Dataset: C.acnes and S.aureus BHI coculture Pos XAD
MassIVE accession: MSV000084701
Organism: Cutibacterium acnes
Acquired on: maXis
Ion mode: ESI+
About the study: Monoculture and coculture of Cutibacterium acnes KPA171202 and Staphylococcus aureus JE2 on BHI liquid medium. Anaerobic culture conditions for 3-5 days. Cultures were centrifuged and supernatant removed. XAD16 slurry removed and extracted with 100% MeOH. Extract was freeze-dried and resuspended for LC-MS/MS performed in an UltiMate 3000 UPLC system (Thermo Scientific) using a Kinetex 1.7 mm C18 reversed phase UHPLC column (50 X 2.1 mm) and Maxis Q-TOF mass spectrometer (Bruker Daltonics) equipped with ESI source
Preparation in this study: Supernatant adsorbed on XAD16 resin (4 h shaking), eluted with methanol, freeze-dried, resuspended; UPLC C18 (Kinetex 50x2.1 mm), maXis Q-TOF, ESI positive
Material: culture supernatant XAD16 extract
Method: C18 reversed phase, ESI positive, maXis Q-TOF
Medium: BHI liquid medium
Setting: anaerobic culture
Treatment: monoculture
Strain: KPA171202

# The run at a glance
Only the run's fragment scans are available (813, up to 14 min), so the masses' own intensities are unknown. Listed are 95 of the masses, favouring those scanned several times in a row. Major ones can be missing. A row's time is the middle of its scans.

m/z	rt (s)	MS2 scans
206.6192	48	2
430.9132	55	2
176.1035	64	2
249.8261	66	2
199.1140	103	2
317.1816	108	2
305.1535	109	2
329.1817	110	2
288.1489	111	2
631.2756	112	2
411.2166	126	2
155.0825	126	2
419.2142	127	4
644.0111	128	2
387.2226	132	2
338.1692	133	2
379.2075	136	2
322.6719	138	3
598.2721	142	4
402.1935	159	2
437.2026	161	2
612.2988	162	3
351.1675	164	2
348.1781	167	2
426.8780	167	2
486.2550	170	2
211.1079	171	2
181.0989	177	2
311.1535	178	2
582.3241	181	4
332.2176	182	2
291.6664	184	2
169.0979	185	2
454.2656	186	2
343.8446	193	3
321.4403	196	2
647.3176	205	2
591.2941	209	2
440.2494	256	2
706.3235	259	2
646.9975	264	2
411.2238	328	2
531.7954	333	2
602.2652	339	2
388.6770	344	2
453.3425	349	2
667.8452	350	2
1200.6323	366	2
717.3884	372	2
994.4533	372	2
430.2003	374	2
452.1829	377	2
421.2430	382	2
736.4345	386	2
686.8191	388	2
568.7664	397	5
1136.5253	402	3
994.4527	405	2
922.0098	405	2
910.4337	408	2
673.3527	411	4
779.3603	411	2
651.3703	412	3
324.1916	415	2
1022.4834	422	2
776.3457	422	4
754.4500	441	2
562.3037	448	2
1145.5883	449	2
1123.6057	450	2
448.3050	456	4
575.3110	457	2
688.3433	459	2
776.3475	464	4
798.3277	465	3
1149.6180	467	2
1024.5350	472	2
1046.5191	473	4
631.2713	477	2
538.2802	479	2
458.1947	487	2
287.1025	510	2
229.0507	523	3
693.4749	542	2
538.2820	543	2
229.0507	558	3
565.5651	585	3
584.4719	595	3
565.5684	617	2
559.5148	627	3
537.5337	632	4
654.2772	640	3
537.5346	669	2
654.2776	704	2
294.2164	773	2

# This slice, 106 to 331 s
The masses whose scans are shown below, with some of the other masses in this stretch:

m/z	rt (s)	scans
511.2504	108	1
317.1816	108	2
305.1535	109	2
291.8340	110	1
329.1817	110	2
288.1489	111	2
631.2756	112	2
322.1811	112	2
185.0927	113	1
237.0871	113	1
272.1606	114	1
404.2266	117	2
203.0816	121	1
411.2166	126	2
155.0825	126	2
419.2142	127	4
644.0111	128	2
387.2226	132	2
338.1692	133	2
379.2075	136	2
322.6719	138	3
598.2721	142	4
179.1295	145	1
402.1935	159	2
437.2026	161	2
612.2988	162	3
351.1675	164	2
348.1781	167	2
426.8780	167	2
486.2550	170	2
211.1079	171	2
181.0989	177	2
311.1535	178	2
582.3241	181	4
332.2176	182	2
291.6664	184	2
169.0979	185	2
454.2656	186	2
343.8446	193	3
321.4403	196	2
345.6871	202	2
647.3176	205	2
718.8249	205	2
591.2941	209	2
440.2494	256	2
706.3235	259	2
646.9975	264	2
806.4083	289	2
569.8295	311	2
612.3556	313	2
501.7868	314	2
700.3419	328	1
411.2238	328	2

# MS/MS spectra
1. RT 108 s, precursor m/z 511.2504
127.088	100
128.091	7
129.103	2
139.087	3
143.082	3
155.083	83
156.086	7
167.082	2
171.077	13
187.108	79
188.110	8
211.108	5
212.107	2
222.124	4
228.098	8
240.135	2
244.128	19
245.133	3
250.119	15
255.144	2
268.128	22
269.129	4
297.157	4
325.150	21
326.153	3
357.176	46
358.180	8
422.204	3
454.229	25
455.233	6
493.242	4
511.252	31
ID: [M+H]+ of C22H34N6O8; a weak lead is CC(NC(=O)C1CCCN1C(=O)CNC(=O)C1CC(O)CN1C(=O)C1CCCN1C(=O)CN)C(=O)O or something close to it. (p = 0.57). Class: Polypeptides.
Fragment ions: 511.252 C22H35N6O8+ precursor; 493.242 C22H33N6O7+; 454.229 C20H32N5O7+; 250.119 C12H16N3O3+; 244.128 C5H18N5O6+; 222.124 C11H16N3O2+; 211.108 C10H15N2O3+; 187.108 C8H15N2O3+; 171.077 C7H11N2O3+; 155.083 C7H11N2O2+; 127.088 C6H11N2O+

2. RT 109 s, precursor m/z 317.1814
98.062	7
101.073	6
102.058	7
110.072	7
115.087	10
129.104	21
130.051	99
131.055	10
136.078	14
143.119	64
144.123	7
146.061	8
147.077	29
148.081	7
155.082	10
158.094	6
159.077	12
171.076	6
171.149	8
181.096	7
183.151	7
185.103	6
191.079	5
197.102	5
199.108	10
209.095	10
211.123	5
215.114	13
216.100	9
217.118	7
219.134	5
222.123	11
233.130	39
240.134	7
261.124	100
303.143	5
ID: Ion C13H25N4O5+, likely [M+H]+ of C13H24N4O5; structure open. (p = 0.77).
Fragment ions: 240.134 C11H18N3O3+; 219.134 C9H19N2O4+; 217.118 C9H17N2O4+; 215.114 C8H15N4O3+; 199.108 C9H15N2O3+; 191.079 C5H11N4O4+; 185.103 C7H13N4O2+; 183.151 C10H19N2O+; 171.149 C9H19N2O+; 171.076 C7H11N2O3+; 159.077 C6H11N2O3+; 158.094 C6H12N3O2+; 155.082 C7H11N2O2+; 147.077 C5H11N2O3+; 146.061 C9H8NO+; 143.119 C7H15N2O+; 130.051 C5H8NO3+; 129.104 C6H13N2O+; 115.087 C5H11N2O+; 110.072 C5H8N3+

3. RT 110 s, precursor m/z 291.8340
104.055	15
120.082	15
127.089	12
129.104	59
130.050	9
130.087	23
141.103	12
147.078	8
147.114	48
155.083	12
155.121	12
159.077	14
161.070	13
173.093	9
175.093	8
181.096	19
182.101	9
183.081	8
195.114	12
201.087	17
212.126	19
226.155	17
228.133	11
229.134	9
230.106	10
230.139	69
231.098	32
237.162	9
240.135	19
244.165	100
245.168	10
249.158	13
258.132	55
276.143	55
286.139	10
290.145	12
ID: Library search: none. Formula: undetermined.

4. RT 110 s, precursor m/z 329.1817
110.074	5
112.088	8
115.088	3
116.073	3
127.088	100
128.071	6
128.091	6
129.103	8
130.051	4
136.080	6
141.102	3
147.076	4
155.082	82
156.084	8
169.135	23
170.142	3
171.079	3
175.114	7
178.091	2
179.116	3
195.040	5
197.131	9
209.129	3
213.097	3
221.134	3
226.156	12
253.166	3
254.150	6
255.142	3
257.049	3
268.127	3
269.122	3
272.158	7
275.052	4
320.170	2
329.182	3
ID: Ion C14H25N4O5+, likely [M+H]+ of C14H24N4O5; structure open. (p = 0.93).
Fragment ions: 329.182 C14H25N4O5+ precursor; 254.150 C12H20N3O3+; 226.156 C11H20N3O2+; 169.135 C9H17N2O+; 155.082 C7H11N2O2+; 129.103 C6H13N2O+; 128.071 C6H10NO2+; 112.088 C5H10N3+
Ranked candidates for C14H24N4O5 [M+H]+: CC(C)C(NC(=O)C1CCCN1C(=O)CN)C(=O)NCC(=O)O (in silico) 17%; none of these 83%

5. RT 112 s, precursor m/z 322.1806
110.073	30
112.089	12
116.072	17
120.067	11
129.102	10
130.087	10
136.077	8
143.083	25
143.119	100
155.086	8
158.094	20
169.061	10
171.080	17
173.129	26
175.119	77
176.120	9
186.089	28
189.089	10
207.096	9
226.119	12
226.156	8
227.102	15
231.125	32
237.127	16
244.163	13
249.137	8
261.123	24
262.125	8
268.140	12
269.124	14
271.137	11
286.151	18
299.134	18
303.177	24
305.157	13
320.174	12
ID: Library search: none. Formula: undetermined. Neutral losses: NH3 to 305.157. By mass alone: 155.086 C12H11+, 143.119 C7H15N2O+, 130.087 C6H12NO2+, 116.072 C5H10NO2+.

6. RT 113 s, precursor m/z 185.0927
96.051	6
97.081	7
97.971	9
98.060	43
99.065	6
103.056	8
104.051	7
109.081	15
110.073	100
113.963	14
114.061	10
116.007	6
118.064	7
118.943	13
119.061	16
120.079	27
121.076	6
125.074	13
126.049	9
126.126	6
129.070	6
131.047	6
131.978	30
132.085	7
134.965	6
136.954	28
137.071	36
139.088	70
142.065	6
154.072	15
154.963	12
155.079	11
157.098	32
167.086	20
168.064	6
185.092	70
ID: Ion C8H13N2O3+, likely [M+H]+ of C8H12N2O3; structure open. (p = 0.82).
Fragment ions: 185.092 C8H13N2O3+ precursor; 157.098 C7H13N2O2+; 139.088 C7H11N2O+; 137.071 C7H9N2O+; 121.076 C7H9N2+; 119.061 C7H7N2+; 104.051 C7H6N+; 98.060 C5H8NO+

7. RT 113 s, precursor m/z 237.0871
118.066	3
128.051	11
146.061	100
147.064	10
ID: Ion C11H13N2O4+, likely [M+H]+ of C11H12N2O4; structure open. (p = 0.74).
Fragment ions: 146.061 C9H8NO+; 128.051 C9H6N+
Ranked candidates for C11H12N2O4 [M+H]+: 3-(3-hydroxy-2-oxo-2,3-dihydro-1H-indol-3-yl)-alanine, NC(CC1(O)C(=O)Nc2ccccc21)C(=O)O 22%; Formylkynurenine, NC(CC(=O)c1ccccc1NC=O)C(=O)O 11%; none of these 67%

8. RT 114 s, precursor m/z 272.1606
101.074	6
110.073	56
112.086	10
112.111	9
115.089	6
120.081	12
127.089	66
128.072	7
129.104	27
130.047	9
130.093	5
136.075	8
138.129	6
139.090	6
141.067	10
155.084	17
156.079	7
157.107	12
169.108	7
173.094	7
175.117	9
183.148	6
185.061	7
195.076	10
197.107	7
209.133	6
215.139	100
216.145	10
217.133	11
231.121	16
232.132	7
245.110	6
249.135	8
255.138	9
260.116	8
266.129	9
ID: Best ion formula, uncertain: C12H22N3O4+. (p = 0.55).
Fragment ions: 215.139 C10H19N2O3+; 195.076 C9H11N2O3+; 173.094 C7H13N2O3+; 141.067 C6H9N2O2+; 138.129 C9H16N+; 128.072 C6H10NO2+; 120.081 C8H10N+; 112.111 C7H14N+
Ranked candidates for C12H21N3O4 [M+H]+: Gly-Pro-Val, CC(C)C(NC(=O)C1CCCN1C(=O)CN)C(=O)O 20%; none of these 80%

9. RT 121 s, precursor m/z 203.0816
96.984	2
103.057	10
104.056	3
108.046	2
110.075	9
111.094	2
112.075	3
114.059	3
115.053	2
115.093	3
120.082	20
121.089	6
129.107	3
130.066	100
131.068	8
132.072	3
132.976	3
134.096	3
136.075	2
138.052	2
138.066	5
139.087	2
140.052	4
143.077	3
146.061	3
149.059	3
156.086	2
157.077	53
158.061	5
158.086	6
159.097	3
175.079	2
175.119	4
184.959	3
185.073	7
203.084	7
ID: Ion formula C11H11N2O2+; adduct and structure open. This ion alone may not settle the call. (p = 0.98).
Fragment ions: 203.084 C11H11N2O2+ precursor; 158.061 C10H8NO+; 157.077 C10H9N2+; 130.066 C9H8N+; 120.082 C8H10N+

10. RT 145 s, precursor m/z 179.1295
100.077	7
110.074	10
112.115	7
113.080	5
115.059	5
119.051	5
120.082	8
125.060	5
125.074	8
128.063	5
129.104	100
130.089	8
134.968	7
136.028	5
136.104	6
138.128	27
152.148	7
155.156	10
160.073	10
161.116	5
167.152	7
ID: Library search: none. Formula: undetermined. By mass alone: 138.128 C9H16N+, 120.082 C8H10N+, 100.077 C5H10NO+.

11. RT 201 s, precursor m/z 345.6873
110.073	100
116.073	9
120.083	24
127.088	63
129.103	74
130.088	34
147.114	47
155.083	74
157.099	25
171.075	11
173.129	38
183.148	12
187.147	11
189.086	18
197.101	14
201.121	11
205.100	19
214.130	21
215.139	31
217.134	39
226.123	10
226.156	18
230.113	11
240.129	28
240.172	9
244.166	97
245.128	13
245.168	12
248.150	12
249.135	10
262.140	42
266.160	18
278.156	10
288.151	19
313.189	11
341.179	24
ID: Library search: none. Formula: undetermined. By mass alone: 130.088 C6H12NO2+, 129.103 C6H13N2O+, 127.088 C6H11N2O+.

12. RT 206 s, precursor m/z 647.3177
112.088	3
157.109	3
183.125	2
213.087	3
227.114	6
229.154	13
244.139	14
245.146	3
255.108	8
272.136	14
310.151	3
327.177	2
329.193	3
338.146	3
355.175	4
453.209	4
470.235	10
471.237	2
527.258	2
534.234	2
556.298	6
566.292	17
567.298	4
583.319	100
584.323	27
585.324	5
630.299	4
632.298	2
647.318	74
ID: Best ion formula, uncertain: C26H47N8O9S+. (p = 0.87).
Fragment ions: 647.318 C26H47N8O9S+ precursor; 583.319 C25H43N8O8+; 566.292 C25H40N7O8+; 556.298 C25H42N5O9+; 255.108 C9H19O8+

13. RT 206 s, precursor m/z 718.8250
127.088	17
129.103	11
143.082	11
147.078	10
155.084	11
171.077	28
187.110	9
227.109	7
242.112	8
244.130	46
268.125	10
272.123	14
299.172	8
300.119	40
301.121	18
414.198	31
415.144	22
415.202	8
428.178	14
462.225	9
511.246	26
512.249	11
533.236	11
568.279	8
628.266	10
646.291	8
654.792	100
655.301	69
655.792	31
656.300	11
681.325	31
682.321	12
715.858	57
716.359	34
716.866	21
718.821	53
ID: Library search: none. Formula: undetermined. By mass alone: 129.103 C6H13N2O+, 127.088 C6H11N2O+.

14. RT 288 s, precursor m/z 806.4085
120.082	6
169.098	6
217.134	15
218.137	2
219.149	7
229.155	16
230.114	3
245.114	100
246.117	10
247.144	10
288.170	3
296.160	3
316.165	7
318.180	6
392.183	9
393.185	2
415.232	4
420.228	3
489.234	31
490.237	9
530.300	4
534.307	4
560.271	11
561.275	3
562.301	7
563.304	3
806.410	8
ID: [M+H]+ of C41H55N7O10; a weak lead is CC(NC(=O)C(NC(=O)C(N)Cc1ccccc1)C(C)C)C(=O)N1CCCC1C(=O)NC(Cc1ccccc1)C(=O)N1CCCC1C(=O)NC(CCC(=O)O)C(=O)O or something close to it. (p = 0.60).
Fragment ions: 806.410 C41H56N7O10+ precursor; 229.155 C11H21N2O3+; 219.149 C13H19N2O+; 217.134 C13H17N2O+; 169.098 C8H13N2O2+; 120.082 C8H10N+

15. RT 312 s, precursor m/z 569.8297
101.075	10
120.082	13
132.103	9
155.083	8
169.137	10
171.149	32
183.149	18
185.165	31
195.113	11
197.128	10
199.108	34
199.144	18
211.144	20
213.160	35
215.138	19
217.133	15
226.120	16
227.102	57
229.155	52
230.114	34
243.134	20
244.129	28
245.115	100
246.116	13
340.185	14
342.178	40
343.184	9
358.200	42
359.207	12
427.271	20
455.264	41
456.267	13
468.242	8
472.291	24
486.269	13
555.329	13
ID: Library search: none. Formula: undetermined. By mass alone: 132.103 C6H14NO2+, 120.082 C8H10N+.

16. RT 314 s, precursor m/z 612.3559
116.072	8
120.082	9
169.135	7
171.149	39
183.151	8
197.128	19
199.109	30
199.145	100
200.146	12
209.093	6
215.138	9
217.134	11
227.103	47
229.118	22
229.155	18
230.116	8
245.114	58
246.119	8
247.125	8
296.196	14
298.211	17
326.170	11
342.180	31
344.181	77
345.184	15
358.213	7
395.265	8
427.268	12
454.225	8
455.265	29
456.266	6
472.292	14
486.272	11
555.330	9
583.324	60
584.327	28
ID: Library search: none. Formula: undetermined. By mass alone: 169.135 C9H17N2O+.

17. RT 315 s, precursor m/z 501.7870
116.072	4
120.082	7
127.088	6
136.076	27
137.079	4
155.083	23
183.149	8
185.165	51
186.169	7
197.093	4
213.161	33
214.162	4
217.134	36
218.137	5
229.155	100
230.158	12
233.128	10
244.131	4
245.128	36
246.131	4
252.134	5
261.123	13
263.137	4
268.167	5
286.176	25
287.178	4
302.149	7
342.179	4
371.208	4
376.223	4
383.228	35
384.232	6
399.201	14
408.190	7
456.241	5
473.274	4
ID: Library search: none. Formula: undetermined. By mass alone: 127.088 C6H11N2O+, 120.082 C8H10N+.

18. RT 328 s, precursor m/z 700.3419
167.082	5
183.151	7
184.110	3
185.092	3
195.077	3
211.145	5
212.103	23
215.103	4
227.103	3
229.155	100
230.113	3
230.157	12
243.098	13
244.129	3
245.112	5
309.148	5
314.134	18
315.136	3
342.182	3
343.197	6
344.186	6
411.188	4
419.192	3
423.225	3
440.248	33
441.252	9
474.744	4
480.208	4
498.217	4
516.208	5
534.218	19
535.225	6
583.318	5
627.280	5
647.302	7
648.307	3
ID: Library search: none. Formula: undetermined.

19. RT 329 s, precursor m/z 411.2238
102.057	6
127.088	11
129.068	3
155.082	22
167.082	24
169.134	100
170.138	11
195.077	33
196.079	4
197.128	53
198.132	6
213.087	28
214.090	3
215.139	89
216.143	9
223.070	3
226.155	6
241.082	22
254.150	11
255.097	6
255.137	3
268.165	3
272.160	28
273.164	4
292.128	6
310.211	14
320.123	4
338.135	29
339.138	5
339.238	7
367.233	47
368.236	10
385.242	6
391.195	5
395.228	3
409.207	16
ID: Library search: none. Ranked ion formulas (unconfirmed): C19H31N4O6+, score 0.08. By mass alone: 127.088 C6H11N2O+.

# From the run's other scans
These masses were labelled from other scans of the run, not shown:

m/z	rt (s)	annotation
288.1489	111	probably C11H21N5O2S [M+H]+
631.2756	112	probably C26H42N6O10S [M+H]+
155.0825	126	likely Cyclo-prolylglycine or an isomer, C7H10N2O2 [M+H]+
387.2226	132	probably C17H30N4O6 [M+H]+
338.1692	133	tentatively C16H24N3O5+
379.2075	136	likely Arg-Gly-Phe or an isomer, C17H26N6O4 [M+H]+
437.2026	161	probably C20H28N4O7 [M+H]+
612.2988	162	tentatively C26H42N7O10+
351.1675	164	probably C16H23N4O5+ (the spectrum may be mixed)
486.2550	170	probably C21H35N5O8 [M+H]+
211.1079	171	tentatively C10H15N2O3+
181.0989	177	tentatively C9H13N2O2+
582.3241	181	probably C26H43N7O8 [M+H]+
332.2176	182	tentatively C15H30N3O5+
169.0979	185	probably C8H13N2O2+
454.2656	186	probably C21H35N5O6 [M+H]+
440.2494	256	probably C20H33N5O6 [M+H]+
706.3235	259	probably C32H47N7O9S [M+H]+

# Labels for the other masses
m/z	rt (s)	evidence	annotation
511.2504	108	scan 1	tentatively CC(NC(=O)C1CCCN1C(=O)CNC(=O)C1CC(O)CN1C(=O)C1CCCN1C(=O)CN)C(=O)O or an isomer, C22H34N6O8 [M+H]+
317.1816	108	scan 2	probably C13H24N4O5 [M+H]+
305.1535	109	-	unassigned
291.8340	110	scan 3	unassigned
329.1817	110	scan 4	probably C14H24N4O5 [M+H]+
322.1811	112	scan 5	unassigned
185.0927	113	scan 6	probably C8H12N2O3 [M+H]+
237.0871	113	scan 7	probably C11H12N2O4 [M+H]+
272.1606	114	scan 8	tentatively C12H22N3O4+
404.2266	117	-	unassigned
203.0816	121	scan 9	probably C11H11N2O2+
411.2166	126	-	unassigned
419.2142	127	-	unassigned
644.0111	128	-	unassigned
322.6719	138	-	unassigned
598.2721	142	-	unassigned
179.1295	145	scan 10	unassigned
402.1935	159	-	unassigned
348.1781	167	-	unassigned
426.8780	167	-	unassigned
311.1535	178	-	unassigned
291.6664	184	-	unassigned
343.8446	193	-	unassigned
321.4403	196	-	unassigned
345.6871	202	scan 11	unassigned
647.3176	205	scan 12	tentatively C26H47N8O9S+
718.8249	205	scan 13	unassigned
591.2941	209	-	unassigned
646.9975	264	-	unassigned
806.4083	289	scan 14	tentatively CC(NC(=O)C(NC(=O)C(N)Cc1ccccc1)C(C)C)C(=O)N1CCCC1C(=O)NC(Cc1ccccc1)C(=O)N1CCCC1C(=O)NC(CCC(=O)O)C(=O)O or an isomer, C41H55N7O10 [M+H]+
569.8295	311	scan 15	unassigned
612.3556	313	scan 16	unassigned
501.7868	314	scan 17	unassigned
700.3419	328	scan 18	unassigned
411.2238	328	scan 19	unassigned